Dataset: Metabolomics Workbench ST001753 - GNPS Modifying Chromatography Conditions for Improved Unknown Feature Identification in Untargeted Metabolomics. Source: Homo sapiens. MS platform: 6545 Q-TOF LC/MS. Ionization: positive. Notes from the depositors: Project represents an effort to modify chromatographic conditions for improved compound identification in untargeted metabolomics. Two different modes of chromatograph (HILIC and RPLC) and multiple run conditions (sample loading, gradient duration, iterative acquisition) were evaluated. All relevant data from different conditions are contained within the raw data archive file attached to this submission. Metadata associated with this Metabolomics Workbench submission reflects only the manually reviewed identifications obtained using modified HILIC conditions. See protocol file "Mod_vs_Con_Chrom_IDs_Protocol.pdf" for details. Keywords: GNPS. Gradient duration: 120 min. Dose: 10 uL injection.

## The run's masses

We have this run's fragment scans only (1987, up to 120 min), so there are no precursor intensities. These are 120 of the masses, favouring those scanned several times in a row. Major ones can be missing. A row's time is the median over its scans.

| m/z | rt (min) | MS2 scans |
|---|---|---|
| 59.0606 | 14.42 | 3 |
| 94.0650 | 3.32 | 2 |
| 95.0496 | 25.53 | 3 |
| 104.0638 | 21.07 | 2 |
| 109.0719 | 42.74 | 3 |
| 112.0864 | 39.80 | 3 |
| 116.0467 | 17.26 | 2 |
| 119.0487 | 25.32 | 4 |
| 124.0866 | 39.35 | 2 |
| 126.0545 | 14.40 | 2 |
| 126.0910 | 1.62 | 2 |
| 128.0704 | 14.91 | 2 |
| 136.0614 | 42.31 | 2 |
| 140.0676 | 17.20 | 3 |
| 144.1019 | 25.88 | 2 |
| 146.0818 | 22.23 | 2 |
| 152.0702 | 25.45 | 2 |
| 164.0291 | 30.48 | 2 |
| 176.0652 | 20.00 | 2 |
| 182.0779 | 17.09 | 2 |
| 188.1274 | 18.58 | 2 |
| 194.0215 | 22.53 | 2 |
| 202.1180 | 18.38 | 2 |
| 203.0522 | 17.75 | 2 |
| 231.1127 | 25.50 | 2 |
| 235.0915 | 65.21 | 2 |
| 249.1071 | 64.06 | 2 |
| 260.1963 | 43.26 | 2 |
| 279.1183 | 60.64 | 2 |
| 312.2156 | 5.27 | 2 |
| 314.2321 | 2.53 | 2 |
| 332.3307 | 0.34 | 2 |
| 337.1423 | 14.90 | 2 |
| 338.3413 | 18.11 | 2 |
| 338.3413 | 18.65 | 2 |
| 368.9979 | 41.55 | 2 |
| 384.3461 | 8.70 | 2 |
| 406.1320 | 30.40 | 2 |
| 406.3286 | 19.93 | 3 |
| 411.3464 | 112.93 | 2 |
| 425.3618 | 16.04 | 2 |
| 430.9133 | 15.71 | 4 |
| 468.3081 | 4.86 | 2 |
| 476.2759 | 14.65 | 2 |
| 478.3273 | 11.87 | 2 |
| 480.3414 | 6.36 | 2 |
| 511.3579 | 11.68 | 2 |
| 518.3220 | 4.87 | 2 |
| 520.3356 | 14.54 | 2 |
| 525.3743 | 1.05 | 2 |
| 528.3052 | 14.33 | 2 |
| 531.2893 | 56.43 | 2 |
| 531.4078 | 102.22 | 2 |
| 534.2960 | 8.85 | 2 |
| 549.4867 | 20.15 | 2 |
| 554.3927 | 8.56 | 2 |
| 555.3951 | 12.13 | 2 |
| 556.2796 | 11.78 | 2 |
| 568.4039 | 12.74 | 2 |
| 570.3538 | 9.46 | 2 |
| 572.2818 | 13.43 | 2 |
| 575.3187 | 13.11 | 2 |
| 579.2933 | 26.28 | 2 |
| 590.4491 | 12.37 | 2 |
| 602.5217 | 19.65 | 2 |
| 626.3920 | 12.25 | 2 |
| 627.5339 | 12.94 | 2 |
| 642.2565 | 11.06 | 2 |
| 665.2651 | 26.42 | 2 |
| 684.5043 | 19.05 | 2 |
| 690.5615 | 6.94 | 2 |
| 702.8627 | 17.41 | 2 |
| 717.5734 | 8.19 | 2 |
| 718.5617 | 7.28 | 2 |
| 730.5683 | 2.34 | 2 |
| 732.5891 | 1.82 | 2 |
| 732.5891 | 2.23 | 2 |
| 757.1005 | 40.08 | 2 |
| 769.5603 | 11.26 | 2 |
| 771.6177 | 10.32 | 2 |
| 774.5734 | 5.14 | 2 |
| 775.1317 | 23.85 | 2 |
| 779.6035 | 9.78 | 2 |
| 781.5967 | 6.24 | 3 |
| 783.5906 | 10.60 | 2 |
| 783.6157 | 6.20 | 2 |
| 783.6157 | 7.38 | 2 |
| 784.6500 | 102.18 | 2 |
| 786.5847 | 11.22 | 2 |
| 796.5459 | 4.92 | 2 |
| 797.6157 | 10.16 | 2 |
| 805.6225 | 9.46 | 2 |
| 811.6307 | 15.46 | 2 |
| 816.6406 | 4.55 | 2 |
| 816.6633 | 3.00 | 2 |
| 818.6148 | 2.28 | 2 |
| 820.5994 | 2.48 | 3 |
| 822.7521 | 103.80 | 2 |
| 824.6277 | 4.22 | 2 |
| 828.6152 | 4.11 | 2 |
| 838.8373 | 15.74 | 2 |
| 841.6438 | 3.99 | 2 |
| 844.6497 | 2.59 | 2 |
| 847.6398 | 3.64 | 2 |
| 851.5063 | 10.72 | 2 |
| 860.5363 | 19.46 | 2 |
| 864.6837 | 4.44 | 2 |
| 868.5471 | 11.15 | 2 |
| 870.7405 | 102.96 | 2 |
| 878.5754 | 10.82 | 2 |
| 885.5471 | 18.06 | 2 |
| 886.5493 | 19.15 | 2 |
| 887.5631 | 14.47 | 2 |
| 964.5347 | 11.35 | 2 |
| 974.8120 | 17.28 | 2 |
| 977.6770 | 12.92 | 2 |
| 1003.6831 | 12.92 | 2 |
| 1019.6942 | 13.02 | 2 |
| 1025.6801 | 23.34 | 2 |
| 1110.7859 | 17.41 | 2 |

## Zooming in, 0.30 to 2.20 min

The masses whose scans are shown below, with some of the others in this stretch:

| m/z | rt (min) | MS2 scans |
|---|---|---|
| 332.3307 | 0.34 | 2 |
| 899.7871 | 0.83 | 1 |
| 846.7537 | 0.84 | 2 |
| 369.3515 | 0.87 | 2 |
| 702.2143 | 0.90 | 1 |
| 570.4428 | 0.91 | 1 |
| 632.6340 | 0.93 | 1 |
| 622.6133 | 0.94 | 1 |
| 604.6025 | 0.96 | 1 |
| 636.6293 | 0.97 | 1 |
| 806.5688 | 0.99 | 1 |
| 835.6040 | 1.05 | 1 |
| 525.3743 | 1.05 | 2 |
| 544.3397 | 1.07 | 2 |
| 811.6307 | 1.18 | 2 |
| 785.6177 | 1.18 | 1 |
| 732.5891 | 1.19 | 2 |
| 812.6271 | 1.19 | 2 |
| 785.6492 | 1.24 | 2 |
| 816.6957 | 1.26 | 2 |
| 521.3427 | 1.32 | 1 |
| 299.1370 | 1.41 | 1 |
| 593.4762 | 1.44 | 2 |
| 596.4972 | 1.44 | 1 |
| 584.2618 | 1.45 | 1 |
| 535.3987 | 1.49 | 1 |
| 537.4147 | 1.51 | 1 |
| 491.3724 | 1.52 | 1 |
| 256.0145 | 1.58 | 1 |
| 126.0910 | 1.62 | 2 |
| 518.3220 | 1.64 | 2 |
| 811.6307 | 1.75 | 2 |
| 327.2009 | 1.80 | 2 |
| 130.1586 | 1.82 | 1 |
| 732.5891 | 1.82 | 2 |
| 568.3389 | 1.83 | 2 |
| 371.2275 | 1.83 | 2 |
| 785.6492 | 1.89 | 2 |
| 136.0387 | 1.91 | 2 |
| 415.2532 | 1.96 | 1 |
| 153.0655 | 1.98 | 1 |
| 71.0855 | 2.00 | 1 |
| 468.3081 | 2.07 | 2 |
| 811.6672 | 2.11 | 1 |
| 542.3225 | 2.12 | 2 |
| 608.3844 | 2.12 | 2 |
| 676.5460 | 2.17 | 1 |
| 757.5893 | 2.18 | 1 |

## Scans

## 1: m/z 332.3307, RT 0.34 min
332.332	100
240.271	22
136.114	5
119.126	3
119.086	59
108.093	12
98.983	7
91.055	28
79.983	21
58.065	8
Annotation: By mass alone: 119.086 C9H11+, 91.055 C7H7+, 58.065 C3H8N+.

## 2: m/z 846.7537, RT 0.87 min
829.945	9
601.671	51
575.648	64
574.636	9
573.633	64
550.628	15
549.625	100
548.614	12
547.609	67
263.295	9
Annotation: The ion is C53H100NO6+. A better scan would help confirm this.

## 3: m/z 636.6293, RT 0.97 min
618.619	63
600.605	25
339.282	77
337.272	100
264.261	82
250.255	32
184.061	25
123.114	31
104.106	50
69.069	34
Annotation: Tentatively the lipid Cer 41:1;O2 (C41H81NO3, [M+H]+).

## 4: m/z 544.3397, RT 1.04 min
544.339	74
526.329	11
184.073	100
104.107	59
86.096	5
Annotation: lysophosphatidylcholine; LPC 20:4; C28H50NO7P; [M+H]+.
Fragment ions: 544.339 precursor | 526.329 C28H49NO6P+ (loss of H2O) | 184.073 C5H15NO4P+ | 104.107 C5H14NO+ | 86.096 C5H12N+

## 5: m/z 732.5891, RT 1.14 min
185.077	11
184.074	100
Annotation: C41H83NO7P+; most likely C41H82NO7P as [M+H]+. No structure assigned. Likely class: Glycerophospholipids.
Fragment ions: 184.074 C5H15NO4P+

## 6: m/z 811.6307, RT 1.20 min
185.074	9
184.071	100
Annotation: Tentative composition C46H88N2O7P+. Another ion of the same compound would help confirm this.

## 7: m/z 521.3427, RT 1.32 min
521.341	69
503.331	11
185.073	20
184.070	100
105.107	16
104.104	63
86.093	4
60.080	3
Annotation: Tentative composition C26H51NO7P+. What was isolated is the M+1 isotope of that ion.

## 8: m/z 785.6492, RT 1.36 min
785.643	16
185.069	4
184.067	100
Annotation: Tentative composition C45H90N2O6P+. A better scan would help confirm this. Some main peaks are unassigned, so the spectrum may be mixed.

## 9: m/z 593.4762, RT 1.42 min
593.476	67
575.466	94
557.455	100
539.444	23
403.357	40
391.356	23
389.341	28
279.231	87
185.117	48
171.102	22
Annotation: Tentative composition C36H65O6+.
Fragment ions: 593.476 precursor | 575.466 C36H63O5+ (loss of H2O) | 557.455 C36H61O4+ (loss of 2 H2O) | 539.444 C36H59O3+ (loss of 3 H2O) | 403.357 C27H47O2+ (loss of C9H18O4) | 391.356 C26H47O2+ | 389.341 C26H45O2+ | 279.231 C18H31O2+ | 185.117 C10H17O3+ | 171.102 C9H15O3+

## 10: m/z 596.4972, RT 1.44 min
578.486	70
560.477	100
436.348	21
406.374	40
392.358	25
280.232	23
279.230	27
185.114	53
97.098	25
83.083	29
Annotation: Neutral losses: H2O to 578.486, 2 H2O to 560.477.

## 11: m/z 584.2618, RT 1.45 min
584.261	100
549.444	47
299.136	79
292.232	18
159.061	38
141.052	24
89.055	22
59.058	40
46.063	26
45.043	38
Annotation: No confident match or formula.

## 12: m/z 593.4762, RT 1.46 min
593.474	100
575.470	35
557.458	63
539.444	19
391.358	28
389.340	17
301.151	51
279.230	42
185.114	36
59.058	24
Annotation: Tentative composition C36H65O6+.

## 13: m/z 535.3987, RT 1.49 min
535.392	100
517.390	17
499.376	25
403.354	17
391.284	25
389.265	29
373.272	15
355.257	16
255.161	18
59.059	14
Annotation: Neutral losses: H2O to 517.390.

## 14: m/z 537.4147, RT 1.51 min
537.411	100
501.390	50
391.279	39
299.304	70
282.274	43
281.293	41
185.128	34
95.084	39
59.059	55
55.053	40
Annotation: By mass alone: 59.059 C2H7N2+, 55.053 C4H7+.

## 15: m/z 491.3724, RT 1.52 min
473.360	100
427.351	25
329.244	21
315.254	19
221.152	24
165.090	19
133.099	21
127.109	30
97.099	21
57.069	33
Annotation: Tentative composition C30H51O5+. Some main peaks are unassigned, so the spectrum may be mixed.

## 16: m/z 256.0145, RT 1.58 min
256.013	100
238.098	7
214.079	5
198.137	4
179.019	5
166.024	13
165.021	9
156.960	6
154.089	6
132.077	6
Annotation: Tentative composition C9H8Cl2N5+.

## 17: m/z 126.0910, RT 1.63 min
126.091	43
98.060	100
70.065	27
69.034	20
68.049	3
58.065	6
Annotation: The ion is C7H12NO+.
Fragment ions: 126.091 precursor | 98.060 C5H8NO+ (loss of C2H4) | 70.065 C4H8N+ (loss of C3H4O) | 69.034 C4H5O+ (loss of C3H7N) | 58.065 C3H8N+ (loss of C4H4O)
Ranked candidates: 1-(3-hydroxypropyl)pyrrolidin-2-one, O=C1CCCN1CCCO as [M+H-H2O]+ (0.29) | 1-prop-2-enylpyrrolidin-2-one, C=CCN1CCCC1=O as [M+H]+ (0.03) | none of these (0.68)

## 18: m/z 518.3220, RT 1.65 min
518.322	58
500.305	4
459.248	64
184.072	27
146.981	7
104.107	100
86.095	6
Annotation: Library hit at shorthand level: LPC 16:0 | C24H50NO7P | [M+Na]+. Belongs to lysophosphatidylcholine.
Fragment ions: 518.322 precursor | 459.248 C21H41NaO7P+ (loss of C3H9N) | 146.981 C2H5NaO4P+ | 104.107 C5H14NO+

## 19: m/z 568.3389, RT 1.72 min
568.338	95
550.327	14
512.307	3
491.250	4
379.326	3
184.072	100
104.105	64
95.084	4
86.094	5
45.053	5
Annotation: Tentative composition C28H52NNaO7P+. Likely class: Glycerophospholipids. Another ion of the same compound would help confirm this.
Fragment ions: 568.338 precursor | 550.327 C28H50NNaO6P+ (loss of H2O)

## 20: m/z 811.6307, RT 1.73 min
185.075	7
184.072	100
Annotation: Tentative composition C46H88N2O7P+. Another ion of the same compound would help confirm this.

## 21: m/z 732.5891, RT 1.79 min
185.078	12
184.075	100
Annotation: C41H83NO7P+; most likely C41H82NO7P as [M+H]+. No structure assigned. Likely class: Glycerophospholipids.
Fragment ions: 184.075 C12H10NO+

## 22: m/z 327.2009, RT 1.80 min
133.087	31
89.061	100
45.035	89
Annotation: The ion is C14H31O8+. Another ion of the same compound would help confirm this.

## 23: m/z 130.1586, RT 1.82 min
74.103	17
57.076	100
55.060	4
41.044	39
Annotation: The ion is C8H20N+. Some main peaks are unassigned, so the spectrum may be mixed.

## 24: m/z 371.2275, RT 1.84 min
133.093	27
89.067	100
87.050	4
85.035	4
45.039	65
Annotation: Tentative composition C16H35O9+. Some main peaks are unassigned, so the spectrum may be mixed.

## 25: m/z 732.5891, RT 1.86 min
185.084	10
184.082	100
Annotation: The ion is C41H83NO7P+. A better scan would help confirm this.

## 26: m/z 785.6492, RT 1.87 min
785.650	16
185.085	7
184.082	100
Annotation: Tentative composition C45H90N2O6P+.

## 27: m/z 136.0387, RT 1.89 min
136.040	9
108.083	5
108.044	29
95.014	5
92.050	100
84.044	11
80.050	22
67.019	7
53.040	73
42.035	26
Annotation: The ion is C7H6NO2+. Likely class: Pyridines and derivatives.
Fragment ions: 136.040 precursor | 108.044 C6H6NO+ (loss of CO) | 95.014 C5H3O2+ (loss of C2H3N) | 92.050 C6H6N+ (loss of CO2) | 80.050 C5H6N+ (loss of C2O2)

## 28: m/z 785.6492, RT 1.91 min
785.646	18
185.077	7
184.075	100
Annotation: Lipid SM 40:2;O2 (C45H89N2O6P, [M+H]+); chains and positions are not fixed.
Fragment ions: 785.646 precursor | 184.075 C12H10NO+

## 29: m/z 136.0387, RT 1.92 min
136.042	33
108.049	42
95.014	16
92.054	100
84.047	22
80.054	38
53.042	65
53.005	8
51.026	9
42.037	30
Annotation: Tentative composition C7H6NO2+. Another ion of the same compound would help confirm this. Some main peaks are unassigned, so the spectrum may be mixed.

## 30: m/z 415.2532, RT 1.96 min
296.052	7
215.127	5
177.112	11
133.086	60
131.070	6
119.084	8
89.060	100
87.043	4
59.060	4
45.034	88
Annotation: [M+H]+ of C18H38O10; a weak lead is Nonaethylene glycol, OCCOCCOCCOCCOCCOCCOCCOCCOCCO or something close to it. Likely class: Organooxygen compounds.
Fragment ions: 215.127 C11H19O4+ | 177.112 C8H17O4+ | 133.086 C6H13O3+ | 131.070 C6H11O3+ | 89.060 C4H9O2+ | 45.034 C2H5O+
Ranked candidates for C18H38O10 [M+H]+: Nonaethylene glycol, OCCOCCOCCOCCOCCOCCOCCOCCOCCO (0.35) | none of these (0.65)

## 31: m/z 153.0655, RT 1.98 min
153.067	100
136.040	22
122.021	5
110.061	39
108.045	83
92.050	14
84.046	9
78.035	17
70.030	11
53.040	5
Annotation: [M+H]+, C7H8N2O2, Cn1cc(C(=N)O)ccc1=O, N1-Methyl-2-pyridone-5-carboxamide [level 2] A positional isomer or stereoisomer could give the same spectrum. (Organoheterocyclic compounds / Pyridines and derivatives).
Fragment ions: 153.067 precursor | 136.040 C7H6NO2+ (loss of NH3) | 110.061 C6H8NO+ (loss of HNCO) | 108.045 C6H6NO+ (loss of CH3NO) | 92.050 C6H6N+ (loss of CH3NO2)

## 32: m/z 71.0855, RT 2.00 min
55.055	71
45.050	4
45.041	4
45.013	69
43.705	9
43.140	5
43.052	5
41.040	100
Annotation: The ion is C5H11+. A better scan would help confirm this.

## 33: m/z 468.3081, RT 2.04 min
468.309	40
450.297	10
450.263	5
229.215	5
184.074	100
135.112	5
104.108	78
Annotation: lysophosphatidylcholine; LPC 14:0; C22H46NO7P; [M+H]+. The spectrum gives chain length, not branching or attachment site.
Fragment ions: 468.309 precursor | 450.297 C22H45NO6P+ (loss of H2O) | 229.215 C14H29O2+ | 184.074 C5H15NO4P+ | 104.108 C5H14NO+

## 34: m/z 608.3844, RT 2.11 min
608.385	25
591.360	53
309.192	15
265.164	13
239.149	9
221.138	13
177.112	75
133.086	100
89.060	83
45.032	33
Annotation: [M+NH4]+ of C26H54O14: HO-PEG13-OH, OCCOCCOCCOCCOCCOCCOCCOCCOCCOCCOCCOCCOCCO, or an isomer much like it. Likely class: Organooxygen compounds.
Fragment ions: 608.385 precursor | 591.360 C26H55O14+ (loss of NH3) | 309.192 C14H29O7+ | 265.164 C12H25O6+ | 239.149 C10H23O6+ | 221.138 C10H21O5+ | 177.112 C8H17O4+ | 133.086 C6H13O3+ | 89.060 C4H9O2+
Ranked candidates for C26H54O14 [M+NH4]+: HO-PEG13-OH, OCCOCCOCCOCCOCCOCCOCCOCCOCCOCCOCCOCCOCCO (0.42) | none of these (0.58)

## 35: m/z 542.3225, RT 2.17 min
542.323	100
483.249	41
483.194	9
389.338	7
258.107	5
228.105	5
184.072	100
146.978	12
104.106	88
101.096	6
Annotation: Neutral losses: C3H9N to 483.249. By mass alone: 104.106 C5H14NO+.

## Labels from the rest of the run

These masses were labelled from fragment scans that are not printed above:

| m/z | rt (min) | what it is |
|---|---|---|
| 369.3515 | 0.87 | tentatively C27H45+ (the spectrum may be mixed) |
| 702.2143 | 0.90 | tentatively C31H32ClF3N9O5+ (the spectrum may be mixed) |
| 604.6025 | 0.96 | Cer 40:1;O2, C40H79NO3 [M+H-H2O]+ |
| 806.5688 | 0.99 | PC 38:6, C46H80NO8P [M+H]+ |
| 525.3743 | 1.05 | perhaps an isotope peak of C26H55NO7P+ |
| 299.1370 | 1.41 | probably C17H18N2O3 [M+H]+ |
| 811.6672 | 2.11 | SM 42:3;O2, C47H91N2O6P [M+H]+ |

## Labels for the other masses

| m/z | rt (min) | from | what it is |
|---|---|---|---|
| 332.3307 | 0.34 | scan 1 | unlabelled |
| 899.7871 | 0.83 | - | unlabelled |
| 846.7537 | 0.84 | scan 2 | probably C53H100NO6+ |
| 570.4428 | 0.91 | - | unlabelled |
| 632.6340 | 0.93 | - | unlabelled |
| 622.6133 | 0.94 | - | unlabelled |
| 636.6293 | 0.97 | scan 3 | tentatively Cer 41:1;O2, C41H81NO3 [M+H]+ |
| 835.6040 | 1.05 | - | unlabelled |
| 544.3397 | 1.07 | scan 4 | LPC 20:4, C28H50NO7P [M+H]+ |
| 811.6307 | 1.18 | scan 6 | tentatively C46H88N2O7P+ |
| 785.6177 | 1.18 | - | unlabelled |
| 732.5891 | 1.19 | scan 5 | probably C41H82NO7P [M+H]+ |
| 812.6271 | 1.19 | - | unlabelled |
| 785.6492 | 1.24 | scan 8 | tentatively C45H90N2O6P+ (the spectrum may be mixed) |
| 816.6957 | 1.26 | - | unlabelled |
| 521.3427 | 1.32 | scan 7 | perhaps an isotope peak of C26H51NO7P+ |
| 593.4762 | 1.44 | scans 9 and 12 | tentatively C36H65O6+ |
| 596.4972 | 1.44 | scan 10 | unlabelled |
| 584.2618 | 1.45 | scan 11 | unlabelled |
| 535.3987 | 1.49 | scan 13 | unlabelled |
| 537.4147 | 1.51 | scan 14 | unlabelled |
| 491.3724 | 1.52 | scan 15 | tentatively C30H51O5+ (the spectrum may be mixed) |
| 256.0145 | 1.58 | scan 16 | tentatively C9H8Cl2N5+ |
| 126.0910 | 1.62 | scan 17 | C7H12NO+ |
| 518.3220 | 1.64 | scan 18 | putatively LPC 16:0, C24H50NO7P [M+Na]+ |
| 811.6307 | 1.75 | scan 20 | tentatively C46H88N2O7P+ |
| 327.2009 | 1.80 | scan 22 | probably C14H31O8+ |
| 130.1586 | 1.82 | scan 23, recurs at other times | probably C8H20N+ (the spectrum may be mixed) (perhaps background, or a peak's tail) |
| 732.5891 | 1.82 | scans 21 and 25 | probably C41H82NO7P [M+H]+ |
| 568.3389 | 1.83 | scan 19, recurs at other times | tentatively C28H52NNaO7P+ (perhaps background, or a peak's tail) |
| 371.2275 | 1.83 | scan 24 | tentatively C16H35O9+ (the spectrum may be mixed) |
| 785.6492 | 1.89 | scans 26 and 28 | SM 40:2;O2, C45H89N2O6P [M+H]+ |
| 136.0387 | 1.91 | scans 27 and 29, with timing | probably [M+H-NH3]+ of the molecule that gives 153.0655 (putatively N1-Methyl-2-pyridone-5-carboxamide) |
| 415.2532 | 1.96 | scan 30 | tentatively Nonaethylene glycol or an isomer, C18H38O10 [M+H]+, usually a lab contaminant |
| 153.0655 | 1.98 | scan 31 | putatively N1-Methyl-2-pyridone-5-carboxamide, C7H8N2O2 [M+H]+ |
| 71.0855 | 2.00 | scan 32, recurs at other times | probably C5H11+ (perhaps background, or a peak's tail) |
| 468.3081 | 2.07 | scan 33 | LPC 14:0, C22H46NO7P [M+H]+ |
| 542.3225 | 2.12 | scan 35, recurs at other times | unlabelled (perhaps background, or a peak's tail) |
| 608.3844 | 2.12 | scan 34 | HO-PEG13-OH or an isomer, C26H54O14 [M+NH4]+, usually a lab contaminant |
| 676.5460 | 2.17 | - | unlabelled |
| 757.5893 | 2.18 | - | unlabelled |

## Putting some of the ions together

- At 1.98 min, 2 masses probably come from one molecule, putatively N1-Methyl-2-pyridone-5-carboxamide (C7H8N2O2): 153.0655 [M+H]+ and 136.0387 [M+H-NH3]+.